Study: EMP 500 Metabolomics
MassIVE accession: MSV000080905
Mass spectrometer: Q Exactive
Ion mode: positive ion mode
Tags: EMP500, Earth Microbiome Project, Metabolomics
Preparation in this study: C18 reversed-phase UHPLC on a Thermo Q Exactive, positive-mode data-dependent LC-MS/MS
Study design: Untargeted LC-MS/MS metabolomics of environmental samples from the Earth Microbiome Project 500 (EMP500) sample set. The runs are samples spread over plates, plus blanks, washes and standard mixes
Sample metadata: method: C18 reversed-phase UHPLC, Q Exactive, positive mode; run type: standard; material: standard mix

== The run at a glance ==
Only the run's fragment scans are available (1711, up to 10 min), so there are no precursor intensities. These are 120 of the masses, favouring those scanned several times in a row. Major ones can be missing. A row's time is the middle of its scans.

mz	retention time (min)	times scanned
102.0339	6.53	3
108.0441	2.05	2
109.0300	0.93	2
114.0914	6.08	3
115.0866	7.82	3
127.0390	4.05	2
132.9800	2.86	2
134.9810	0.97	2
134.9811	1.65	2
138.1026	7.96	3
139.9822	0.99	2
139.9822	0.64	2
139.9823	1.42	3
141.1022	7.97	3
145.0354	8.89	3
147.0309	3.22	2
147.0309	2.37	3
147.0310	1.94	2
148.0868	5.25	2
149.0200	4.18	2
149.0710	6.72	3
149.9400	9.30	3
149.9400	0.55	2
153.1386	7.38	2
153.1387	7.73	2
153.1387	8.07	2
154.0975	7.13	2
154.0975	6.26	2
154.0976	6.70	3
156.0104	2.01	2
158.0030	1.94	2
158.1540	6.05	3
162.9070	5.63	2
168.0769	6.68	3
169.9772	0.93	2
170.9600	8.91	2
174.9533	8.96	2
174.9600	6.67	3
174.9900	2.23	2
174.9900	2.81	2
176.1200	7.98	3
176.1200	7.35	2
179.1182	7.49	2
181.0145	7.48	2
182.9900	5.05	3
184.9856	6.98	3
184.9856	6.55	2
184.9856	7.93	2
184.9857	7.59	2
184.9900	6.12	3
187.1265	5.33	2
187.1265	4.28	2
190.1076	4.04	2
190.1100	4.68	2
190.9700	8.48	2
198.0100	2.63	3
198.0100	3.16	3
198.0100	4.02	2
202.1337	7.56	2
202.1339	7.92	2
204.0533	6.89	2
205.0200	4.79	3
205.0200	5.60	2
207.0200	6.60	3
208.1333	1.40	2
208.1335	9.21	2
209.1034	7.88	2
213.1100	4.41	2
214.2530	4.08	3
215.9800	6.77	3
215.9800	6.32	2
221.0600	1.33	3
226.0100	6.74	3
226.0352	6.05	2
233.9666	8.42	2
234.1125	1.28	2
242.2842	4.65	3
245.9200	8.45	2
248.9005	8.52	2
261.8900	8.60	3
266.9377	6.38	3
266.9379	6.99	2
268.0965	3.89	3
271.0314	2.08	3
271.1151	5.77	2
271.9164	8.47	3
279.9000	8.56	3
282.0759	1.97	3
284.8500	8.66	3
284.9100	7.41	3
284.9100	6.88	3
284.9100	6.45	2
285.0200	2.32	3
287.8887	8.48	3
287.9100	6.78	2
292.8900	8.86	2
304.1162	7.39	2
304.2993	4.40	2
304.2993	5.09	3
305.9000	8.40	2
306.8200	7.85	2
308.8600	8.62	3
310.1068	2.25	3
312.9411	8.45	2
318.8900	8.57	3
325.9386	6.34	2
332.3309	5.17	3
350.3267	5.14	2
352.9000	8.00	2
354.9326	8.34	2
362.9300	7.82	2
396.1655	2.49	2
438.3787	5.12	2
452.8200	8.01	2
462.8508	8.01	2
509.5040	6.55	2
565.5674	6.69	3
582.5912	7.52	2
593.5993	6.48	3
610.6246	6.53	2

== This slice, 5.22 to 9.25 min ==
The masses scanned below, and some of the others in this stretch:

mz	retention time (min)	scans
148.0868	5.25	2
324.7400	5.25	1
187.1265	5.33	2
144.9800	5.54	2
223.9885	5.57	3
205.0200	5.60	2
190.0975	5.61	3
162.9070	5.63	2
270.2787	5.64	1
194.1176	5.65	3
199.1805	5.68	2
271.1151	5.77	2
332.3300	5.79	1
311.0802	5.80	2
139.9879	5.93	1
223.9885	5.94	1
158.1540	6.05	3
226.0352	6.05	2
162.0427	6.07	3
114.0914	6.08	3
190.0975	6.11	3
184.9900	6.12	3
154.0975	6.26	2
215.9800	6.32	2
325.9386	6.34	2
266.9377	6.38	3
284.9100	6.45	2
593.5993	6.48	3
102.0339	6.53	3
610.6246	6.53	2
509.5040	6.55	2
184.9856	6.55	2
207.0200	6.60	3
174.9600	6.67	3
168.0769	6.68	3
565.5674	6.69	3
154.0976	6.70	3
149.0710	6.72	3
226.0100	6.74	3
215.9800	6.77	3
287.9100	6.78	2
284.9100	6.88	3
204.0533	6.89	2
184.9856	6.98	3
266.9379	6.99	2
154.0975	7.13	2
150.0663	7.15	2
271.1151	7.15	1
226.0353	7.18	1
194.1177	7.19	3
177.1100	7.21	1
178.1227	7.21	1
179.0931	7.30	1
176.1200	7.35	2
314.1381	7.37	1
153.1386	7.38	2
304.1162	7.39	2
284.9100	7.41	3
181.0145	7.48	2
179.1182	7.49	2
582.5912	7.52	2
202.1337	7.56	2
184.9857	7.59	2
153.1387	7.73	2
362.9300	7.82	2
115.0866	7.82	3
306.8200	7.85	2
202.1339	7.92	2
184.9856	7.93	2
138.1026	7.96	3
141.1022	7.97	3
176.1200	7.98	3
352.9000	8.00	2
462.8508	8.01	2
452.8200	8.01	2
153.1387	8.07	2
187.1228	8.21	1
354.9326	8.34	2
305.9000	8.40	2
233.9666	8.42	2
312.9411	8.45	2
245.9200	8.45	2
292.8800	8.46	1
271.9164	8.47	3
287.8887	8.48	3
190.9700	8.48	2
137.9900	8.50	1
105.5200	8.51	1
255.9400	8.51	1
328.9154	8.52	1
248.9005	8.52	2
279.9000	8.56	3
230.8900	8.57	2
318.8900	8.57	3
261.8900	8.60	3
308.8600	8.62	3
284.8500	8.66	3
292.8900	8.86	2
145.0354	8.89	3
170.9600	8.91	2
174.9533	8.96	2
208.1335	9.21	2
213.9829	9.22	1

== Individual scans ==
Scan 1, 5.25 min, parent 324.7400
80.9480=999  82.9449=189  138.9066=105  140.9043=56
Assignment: Reads as inorganic or metal-containing ion. Estimated probability 0.65.

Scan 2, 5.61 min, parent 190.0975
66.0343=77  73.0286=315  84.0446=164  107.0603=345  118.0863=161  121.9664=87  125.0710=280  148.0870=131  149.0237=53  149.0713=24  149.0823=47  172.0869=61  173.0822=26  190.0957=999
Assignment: Mass differences fit H2O to 172.0869, C2H2O to 148.0870. Formula: undetermined. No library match.

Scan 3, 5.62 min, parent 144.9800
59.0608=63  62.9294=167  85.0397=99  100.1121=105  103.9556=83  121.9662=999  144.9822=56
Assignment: Reads as inorganic or metal-containing ion. A better scan would help confirm this. Estimated probability 0.78.

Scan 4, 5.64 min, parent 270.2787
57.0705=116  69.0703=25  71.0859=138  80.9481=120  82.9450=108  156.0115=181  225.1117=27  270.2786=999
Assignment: Ion formula probably C17H36NO+.

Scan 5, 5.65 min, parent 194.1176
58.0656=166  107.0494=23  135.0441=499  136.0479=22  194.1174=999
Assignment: Likely formula C11H16NO2 ([M]+, ion C11H16NO2+). Estimated probability 0.88.
Possible structures for C11H16NO2 [M]+ (probability):
  0.57 (4-carboxyphenyl)methyl-trimethylazanium, C[N+](C)(C)Cc1ccc(C(=O)O)cc1
  0.06 (3-carboxyphenyl)methyl-trimethylazanium, C[N+](C)(C)Cc1cccc(C(=O)O)c1
  0.37 other
Assigned peaks:
  58.0656 C3H8N+ loss of C8H8O2
  107.0494 C7H7O+ loss of C4H9NO
  135.0441 C8H7O2+ loss of C3H9N
  194.1174 C11H16NO2+ precursor

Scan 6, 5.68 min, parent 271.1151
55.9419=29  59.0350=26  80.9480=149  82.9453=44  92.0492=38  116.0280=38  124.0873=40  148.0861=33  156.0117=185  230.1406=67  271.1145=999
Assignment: Reads as inorganic or metal-containing ion. A better scan would help confirm this. Estimated probability 0.77.

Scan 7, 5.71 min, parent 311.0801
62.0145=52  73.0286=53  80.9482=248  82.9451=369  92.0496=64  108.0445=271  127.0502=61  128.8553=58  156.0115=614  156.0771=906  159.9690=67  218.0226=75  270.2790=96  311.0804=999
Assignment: [M+H]+ of C12H14N4O4S; probably Sulfadimethoxine, COc1cc(NS(=O)(=O)c2ccc(N)cc2)nc(OC)n1 or a near isomer. Estimated probability 0.88. Likely class: Benzene and substituted derivatives.
Possible structures for C12H14N4O4S [M+H]+ (probability):
  0.35 Sulfadimethoxine, COc1cc(NS(=O)(=O)c2ccc(N)cc2)nc(OC)n1
  0.12 Sulfadoxine, COc1ncnc(NS(=O)(=O)c2ccc(N)cc2)c1OC
  0.08 sulphamoprine, COc1cc(OC)nc(NS(=O)(=O)c2ccc(N)cc2)n1
  0.45 other
Assigned peaks:
  73.0286 C3H5O2+
  92.0496 C6H6N+
  108.0445 C6H6NO+
  127.0502 C5H7N2O2+ loss of C7H8N2O2S
  156.0115 C6H6NO2S+ loss of C6H9N3O2
  156.0771 C6H10N3O2+ loss of C6H5NO2S
  218.0226 C6H8N3O4S+ loss of C6H7N
  311.0804 C12H15N4O4S+ precursor

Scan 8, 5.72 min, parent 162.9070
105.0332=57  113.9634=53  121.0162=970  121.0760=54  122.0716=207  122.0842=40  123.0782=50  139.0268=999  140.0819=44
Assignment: Formula: undetermined. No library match.

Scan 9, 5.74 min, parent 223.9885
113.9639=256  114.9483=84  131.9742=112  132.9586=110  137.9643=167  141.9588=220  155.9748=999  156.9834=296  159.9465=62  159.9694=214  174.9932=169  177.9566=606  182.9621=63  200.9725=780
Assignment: Reads as inorganic or metal-containing ion. Estimated probability 0.80.

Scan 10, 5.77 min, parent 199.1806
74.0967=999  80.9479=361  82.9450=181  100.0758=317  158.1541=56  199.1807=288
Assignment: Likely formula C11H22N2O ([M+H]+, ion C11H23N2O+). Estimated probability 0.83.
Possible structures for C11H22N2O [M+H]+ (probability):
  0.34 3-cyclohexyl-1,1-diethylurea, CCN(CC)C(=O)NC1CCCCC1
  0.66 other
Assigned peaks:
  74.0967 C4H12N+ loss of C7H11NO
  100.0758 C5H10NO+ loss of C6H13N
  158.1541 C9H20NO+ loss of C2H3N
  199.1807 C11H23N2O+ precursor

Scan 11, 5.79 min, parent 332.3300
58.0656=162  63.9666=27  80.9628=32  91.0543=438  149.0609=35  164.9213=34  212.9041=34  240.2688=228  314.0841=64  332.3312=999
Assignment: [M]+ of C23H42N; probably Benzyl-dimethyl-tetradecylammonium, CCCCCCCCCCCCCC[N+](C)(C)Cc1ccccc1 or a near isomer. Estimated probability 0.84. Likely class: Benzene and substituted derivatives.
Assigned peaks:
  58.0656 C3H8N+
  91.0543 C7H7+
  240.2688 C16H34N+ loss of C7H8
  332.3312 C23H42N+ precursor

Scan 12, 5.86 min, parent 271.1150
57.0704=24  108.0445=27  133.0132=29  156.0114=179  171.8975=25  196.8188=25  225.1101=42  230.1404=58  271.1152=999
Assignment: Reads as inorganic or metal-containing ion. A better scan would help confirm this. Estimated probability 0.78.

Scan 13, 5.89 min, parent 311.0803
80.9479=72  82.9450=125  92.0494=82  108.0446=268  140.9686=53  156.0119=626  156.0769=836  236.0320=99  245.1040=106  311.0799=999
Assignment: [M+H]+ of C12H14N4O4S, probably Sulfadimethoxine, COc1cc(NS(=O)(=O)c2ccc(N)cc2)nc(OC)n1. Estimated probability 0.77. Likely class: Benzene and substituted derivatives.
Possible structures for C12H14N4O4S [M+H]+ (probability):
  0.77 Sulfadimethoxine, COc1cc(NS(=O)(=O)c2ccc(N)cc2)nc(OC)n1
  0.09 sulphamoprine, COc1cc(OC)nc(NS(=O)(=O)c2ccc(N)cc2)n1
  0.05 Sulfadoxine, COc1ncnc(NS(=O)(=O)c2ccc(N)cc2)c1OC
  0.09 other
Assigned peaks:
  92.0494 C6H6N+ (piece *c1ccc(N)cc1)
  108.0446 C6H6NO+
  156.0119 C6H6NO2S+ (piece *S(=O)(=O)c1ccc(N)cc1)
  156.0769 C6H10N3O2+ (piece *Nc1cc(OC)nc(OC)n1)
  245.1040 C12H13N4O2+ loss of H2O2S
  311.0799 C12H15N4O4S+ precursor

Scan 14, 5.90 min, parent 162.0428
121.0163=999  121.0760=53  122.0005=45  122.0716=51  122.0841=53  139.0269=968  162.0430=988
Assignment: Reads as calcium adduct ion (CaC2H10N4O2+). Estimated probability 0.67.

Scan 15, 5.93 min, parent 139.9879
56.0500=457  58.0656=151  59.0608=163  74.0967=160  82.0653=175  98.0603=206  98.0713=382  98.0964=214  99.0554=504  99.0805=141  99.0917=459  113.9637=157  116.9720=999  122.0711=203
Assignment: Formula: undetermined. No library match.

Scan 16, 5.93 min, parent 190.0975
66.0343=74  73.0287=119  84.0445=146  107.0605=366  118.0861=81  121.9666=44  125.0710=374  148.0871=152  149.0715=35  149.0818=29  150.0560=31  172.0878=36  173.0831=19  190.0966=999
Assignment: Likely formula C10H11N3O ([M+H]+, ion C10H12N3O+). Estimated probability 0.72.
Possible structures for C10H11N3O [M+H]+ (probability):
  0.12 Cc1cc(C)n2c(=O)cc(C)nc2n1 (in silico)
  0.88 other
Assigned peaks:
  66.0343 C4H4N+ loss of C6H8N2O
  84.0445 C4H6NO+ loss of C6H6N2
  107.0605 C6H7N2+ loss of C4H5NO
  125.0710 C6H9N2O+ loss of C4H3N
  148.0871 C8H10N3+ loss of C2H2O
  149.0715 C8H9N2O+ loss of C2H3N
  172.0878 C10H10N3+ loss of H2O
  190.0966 C10H12N3O+ precursor

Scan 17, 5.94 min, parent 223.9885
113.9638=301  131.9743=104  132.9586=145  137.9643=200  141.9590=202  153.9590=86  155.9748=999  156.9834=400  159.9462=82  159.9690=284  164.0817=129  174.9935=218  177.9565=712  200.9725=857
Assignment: Reads as inorganic or metal-containing ion. Estimated probability 0.80.

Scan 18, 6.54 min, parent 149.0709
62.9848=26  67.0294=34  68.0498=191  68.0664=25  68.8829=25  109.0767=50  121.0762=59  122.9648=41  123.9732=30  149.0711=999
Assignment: Composition C8H9N2O+; not identified further. Estimated probability 0.99.
Assigned peaks:
  67.0294 C3H3N2+ loss of C5H6O
  68.0498 C4H6N+ loss of C4H3NO
  121.0762 C7H9N2+ loss of CO
  149.0711 C8H9N2O+ precursor

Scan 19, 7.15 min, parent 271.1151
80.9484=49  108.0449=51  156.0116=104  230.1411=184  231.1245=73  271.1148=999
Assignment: Reads as inorganic or metal-containing ion. A better scan would help confirm this. Estimated probability 0.77.

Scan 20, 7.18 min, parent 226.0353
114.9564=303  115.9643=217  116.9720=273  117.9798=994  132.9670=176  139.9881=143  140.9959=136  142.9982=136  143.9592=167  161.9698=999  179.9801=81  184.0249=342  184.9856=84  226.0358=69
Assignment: Reads as inorganic or metal-containing ion. Estimated probability 0.80.

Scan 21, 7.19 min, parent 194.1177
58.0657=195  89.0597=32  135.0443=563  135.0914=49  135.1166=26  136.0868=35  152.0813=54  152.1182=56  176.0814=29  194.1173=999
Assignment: Composition C11H16NO2+; not identified further. A better scan would help confirm this. Estimated probability 0.95.
Possible structures for C11H16NO2 [M]+ (probability):
  0.37 (4-carboxyphenyl)methyl-trimethylazanium, C[N+](C)(C)Cc1ccc(C(=O)O)cc1
  0.63 other
Assigned peaks:
  58.0657 C3H8N+ loss of C8H8O2
  135.0443 C8H7O2+ loss of C3H9N
  135.1166 C10H15+ loss of CHNO2
  194.1173 C11H16NO2+ precursor

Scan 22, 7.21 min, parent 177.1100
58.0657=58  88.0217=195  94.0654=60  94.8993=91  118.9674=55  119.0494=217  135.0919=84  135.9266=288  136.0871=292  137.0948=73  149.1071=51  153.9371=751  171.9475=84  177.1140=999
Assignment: Formula: undetermined. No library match.

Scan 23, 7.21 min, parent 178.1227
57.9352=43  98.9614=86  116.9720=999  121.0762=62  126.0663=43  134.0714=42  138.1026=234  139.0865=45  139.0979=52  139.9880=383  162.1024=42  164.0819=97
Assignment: Ion formula probably C11H16NO+. A better scan would help confirm this. Some main peaks are unassigned, so the spectrum may be mixed.

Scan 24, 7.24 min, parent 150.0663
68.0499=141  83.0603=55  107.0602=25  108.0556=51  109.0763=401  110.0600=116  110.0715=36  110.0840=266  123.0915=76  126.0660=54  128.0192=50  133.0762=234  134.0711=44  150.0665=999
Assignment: Ion formula probably C7H8N3O+.

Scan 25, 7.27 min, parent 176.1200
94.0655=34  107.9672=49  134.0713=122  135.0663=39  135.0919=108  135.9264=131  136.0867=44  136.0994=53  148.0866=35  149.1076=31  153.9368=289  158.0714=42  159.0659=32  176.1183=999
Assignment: Formula: undetermined. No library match.

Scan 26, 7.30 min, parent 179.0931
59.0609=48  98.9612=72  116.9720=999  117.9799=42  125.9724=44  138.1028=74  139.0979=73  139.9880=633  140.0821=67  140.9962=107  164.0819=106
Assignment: Ion formula probably C8H11N4O+. A better scan would help confirm this. Some main peaks are unassigned, so the spectrum may be mixed.

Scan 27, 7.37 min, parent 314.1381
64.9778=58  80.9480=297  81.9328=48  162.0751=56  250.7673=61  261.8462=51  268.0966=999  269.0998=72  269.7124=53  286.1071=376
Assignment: Mass differences fit C2H4 to 286.1071, C2H6O to 268.0966. Candidate ion formulas, none certain: C18H20NO4+, score 0.80. If right, neutral C18H19NO4, [M+H]+. Under C18H20NO4+: assigned product ions: 286.1071 C16H16NO4+, 268.0966 C16H14NO3+. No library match.

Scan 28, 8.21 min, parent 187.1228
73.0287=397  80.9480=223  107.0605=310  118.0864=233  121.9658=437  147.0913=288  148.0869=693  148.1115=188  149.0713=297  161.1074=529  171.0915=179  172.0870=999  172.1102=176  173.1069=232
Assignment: Formula: undetermined. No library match.

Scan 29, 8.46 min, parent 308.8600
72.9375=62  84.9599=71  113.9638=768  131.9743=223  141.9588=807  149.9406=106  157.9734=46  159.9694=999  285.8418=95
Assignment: Reads as inorganic or metal-containing ion. Estimated probability 0.80.

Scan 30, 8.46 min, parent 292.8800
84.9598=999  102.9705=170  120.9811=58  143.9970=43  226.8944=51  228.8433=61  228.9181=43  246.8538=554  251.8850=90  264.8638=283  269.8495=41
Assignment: Reads as inorganic or metal-containing ion. Estimated probability 0.80.

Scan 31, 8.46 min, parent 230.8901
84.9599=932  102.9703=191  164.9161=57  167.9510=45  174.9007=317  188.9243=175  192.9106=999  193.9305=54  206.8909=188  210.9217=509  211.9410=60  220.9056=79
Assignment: Reads as inorganic or metal-containing ion. Estimated probability 0.80.

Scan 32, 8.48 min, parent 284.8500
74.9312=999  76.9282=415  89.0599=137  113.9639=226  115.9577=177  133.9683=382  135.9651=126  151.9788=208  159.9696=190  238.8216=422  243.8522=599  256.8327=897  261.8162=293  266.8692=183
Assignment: Reads as inorganic or metal-containing ion. Estimated probability 0.80.

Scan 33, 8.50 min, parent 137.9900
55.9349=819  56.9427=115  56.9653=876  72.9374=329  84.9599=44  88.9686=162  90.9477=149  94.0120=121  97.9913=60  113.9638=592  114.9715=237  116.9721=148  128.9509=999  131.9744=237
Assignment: Reads as inorganic or metal-containing ion. Estimated probability 0.80.

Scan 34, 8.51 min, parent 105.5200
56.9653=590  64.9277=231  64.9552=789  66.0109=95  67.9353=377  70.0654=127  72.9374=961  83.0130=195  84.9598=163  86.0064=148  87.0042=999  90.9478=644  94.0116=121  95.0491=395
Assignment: Formula: undetermined. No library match.

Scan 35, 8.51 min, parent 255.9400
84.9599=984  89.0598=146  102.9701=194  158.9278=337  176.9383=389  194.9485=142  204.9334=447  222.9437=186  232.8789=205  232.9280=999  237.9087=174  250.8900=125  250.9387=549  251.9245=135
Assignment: Reads as inorganic or metal-containing ion. Estimated probability 0.80.

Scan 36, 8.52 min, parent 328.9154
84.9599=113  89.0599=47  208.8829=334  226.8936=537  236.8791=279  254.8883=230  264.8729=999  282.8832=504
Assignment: Reads as inorganic or metal-containing ion. Estimated probability 0.80.

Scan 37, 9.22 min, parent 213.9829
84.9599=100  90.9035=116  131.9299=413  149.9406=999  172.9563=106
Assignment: Reads as inorganic or metal-containing ion. Estimated probability 0.80.

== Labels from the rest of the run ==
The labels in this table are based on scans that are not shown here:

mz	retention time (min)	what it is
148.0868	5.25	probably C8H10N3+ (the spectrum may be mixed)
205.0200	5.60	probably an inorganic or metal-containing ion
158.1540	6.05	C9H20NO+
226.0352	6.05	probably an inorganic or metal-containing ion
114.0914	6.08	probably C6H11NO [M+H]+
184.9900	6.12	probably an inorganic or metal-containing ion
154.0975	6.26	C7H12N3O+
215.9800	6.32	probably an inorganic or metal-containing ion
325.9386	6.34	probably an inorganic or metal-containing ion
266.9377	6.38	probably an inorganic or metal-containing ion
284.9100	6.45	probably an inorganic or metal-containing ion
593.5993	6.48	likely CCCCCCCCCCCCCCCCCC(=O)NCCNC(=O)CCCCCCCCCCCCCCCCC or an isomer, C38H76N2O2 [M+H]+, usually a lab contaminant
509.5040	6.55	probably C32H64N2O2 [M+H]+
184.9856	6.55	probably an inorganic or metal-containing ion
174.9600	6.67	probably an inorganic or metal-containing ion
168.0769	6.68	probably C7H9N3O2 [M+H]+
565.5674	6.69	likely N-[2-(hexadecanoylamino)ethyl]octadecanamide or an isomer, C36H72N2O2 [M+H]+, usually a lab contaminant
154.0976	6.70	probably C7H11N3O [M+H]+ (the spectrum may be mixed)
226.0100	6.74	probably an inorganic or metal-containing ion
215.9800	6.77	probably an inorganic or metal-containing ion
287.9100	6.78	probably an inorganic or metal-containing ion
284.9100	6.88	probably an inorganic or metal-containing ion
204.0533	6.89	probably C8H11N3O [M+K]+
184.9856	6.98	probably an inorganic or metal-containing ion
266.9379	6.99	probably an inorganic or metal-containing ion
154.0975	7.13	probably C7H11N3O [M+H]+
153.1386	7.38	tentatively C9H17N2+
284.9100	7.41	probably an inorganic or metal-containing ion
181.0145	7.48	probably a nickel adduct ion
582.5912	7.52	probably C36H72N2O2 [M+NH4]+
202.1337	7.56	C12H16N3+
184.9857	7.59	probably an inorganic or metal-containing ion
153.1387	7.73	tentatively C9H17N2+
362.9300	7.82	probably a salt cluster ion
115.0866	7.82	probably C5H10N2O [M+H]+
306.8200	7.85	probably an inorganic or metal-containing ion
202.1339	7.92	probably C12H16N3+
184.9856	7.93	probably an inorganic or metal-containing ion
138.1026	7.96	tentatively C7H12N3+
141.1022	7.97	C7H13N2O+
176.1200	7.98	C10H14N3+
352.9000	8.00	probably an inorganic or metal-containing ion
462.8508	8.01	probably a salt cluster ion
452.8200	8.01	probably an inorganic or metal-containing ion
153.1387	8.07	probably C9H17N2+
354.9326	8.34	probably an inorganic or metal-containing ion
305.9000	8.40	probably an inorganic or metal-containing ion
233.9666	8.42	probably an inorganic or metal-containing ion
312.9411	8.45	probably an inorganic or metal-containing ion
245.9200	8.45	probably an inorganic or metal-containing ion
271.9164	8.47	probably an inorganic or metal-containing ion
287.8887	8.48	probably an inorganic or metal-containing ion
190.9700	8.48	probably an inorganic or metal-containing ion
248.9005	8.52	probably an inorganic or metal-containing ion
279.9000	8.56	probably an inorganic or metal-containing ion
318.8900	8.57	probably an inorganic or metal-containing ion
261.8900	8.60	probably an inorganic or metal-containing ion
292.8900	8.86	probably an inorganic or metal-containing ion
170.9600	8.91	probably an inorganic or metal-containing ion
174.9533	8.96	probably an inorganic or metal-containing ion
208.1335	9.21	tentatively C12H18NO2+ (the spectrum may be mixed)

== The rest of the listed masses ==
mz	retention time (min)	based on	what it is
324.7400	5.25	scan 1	probably an inorganic or metal-containing ion
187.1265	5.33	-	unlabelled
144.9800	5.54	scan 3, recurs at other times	probably an inorganic or metal-containing ion (perhaps background, or a peak's tail)
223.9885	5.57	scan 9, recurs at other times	probably an inorganic or metal-containing ion (perhaps background, or a peak's tail)
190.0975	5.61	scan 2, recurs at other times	unlabelled (perhaps background, or a peak's tail)
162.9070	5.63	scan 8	unlabelled
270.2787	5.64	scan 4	tentatively C17H36NO+
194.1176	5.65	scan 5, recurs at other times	probably C11H16NO2 [M]+ (perhaps background, or a peak's tail)
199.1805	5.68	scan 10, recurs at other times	probably C11H22N2O [M+H]+ (perhaps background, or a peak's tail)
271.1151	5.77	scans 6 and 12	probably an inorganic or metal-containing ion
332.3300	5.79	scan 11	likely Benzyl-dimethyl-tetradecylammonium or an isomer, C23H42N [M]+, usually a lab contaminant
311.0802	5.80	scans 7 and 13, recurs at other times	likely Sulfadimethoxine or an isomer, C12H14N4O4S [M+H]+, often an added standard (perhaps background, or a peak's tail)
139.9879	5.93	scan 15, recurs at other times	unlabelled (perhaps background, or a peak's tail)
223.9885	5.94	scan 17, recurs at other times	probably an inorganic or metal-containing ion (perhaps background, or a peak's tail)
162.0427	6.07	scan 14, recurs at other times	probably a calcium adduct ion (perhaps background, or a peak's tail)
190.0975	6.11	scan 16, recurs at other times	probably C10H11N3O [M+H]+ (perhaps background, or a peak's tail)
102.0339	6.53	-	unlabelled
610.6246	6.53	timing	probably [M+NH4]+ of the molecule that gives 593.5993 (C38H76N2O2), usually a lab contaminant
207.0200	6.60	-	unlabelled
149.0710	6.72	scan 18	C8H9N2O+
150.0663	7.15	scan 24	tentatively C7H8N3O+
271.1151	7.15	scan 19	probably an inorganic or metal-containing ion
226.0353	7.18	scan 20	probably an inorganic or metal-containing ion
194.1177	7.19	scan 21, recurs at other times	probably C11H16NO2+ (perhaps background, or a peak's tail)
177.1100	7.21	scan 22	unlabelled
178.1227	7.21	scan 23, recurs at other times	tentatively C11H16NO+ (the spectrum may be mixed) (perhaps background, or a peak's tail)
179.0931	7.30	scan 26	tentatively C8H11N4O+ (the spectrum may be mixed)
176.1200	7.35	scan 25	unlabelled
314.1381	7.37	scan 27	unlabelled
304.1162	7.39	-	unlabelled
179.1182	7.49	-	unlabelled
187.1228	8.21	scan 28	unlabelled
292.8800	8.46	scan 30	probably an inorganic or metal-containing ion
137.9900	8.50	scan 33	probably an inorganic or metal-containing ion
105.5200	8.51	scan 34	unlabelled
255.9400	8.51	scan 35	probably an inorganic or metal-containing ion
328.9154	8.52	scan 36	probably an inorganic or metal-containing ion
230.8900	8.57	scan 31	probably an inorganic or metal-containing ion
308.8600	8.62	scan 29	probably an inorganic or metal-containing ion
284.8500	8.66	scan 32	probably an inorganic or metal-containing ion
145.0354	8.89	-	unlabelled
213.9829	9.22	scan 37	probably an inorganic or metal-containing ion

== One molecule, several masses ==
- At 6.48 min, 2 masses probably come from one molecule, likely CCCCCCCCCCCCCCCCCC(=O)NCCNC(=O)CCCCCCCCCCCCCCCCC or an isomer (C38H76N2O2), usually a lab contaminant: 593.5993 [M+H]+ and 610.6246 [M+NH4]+.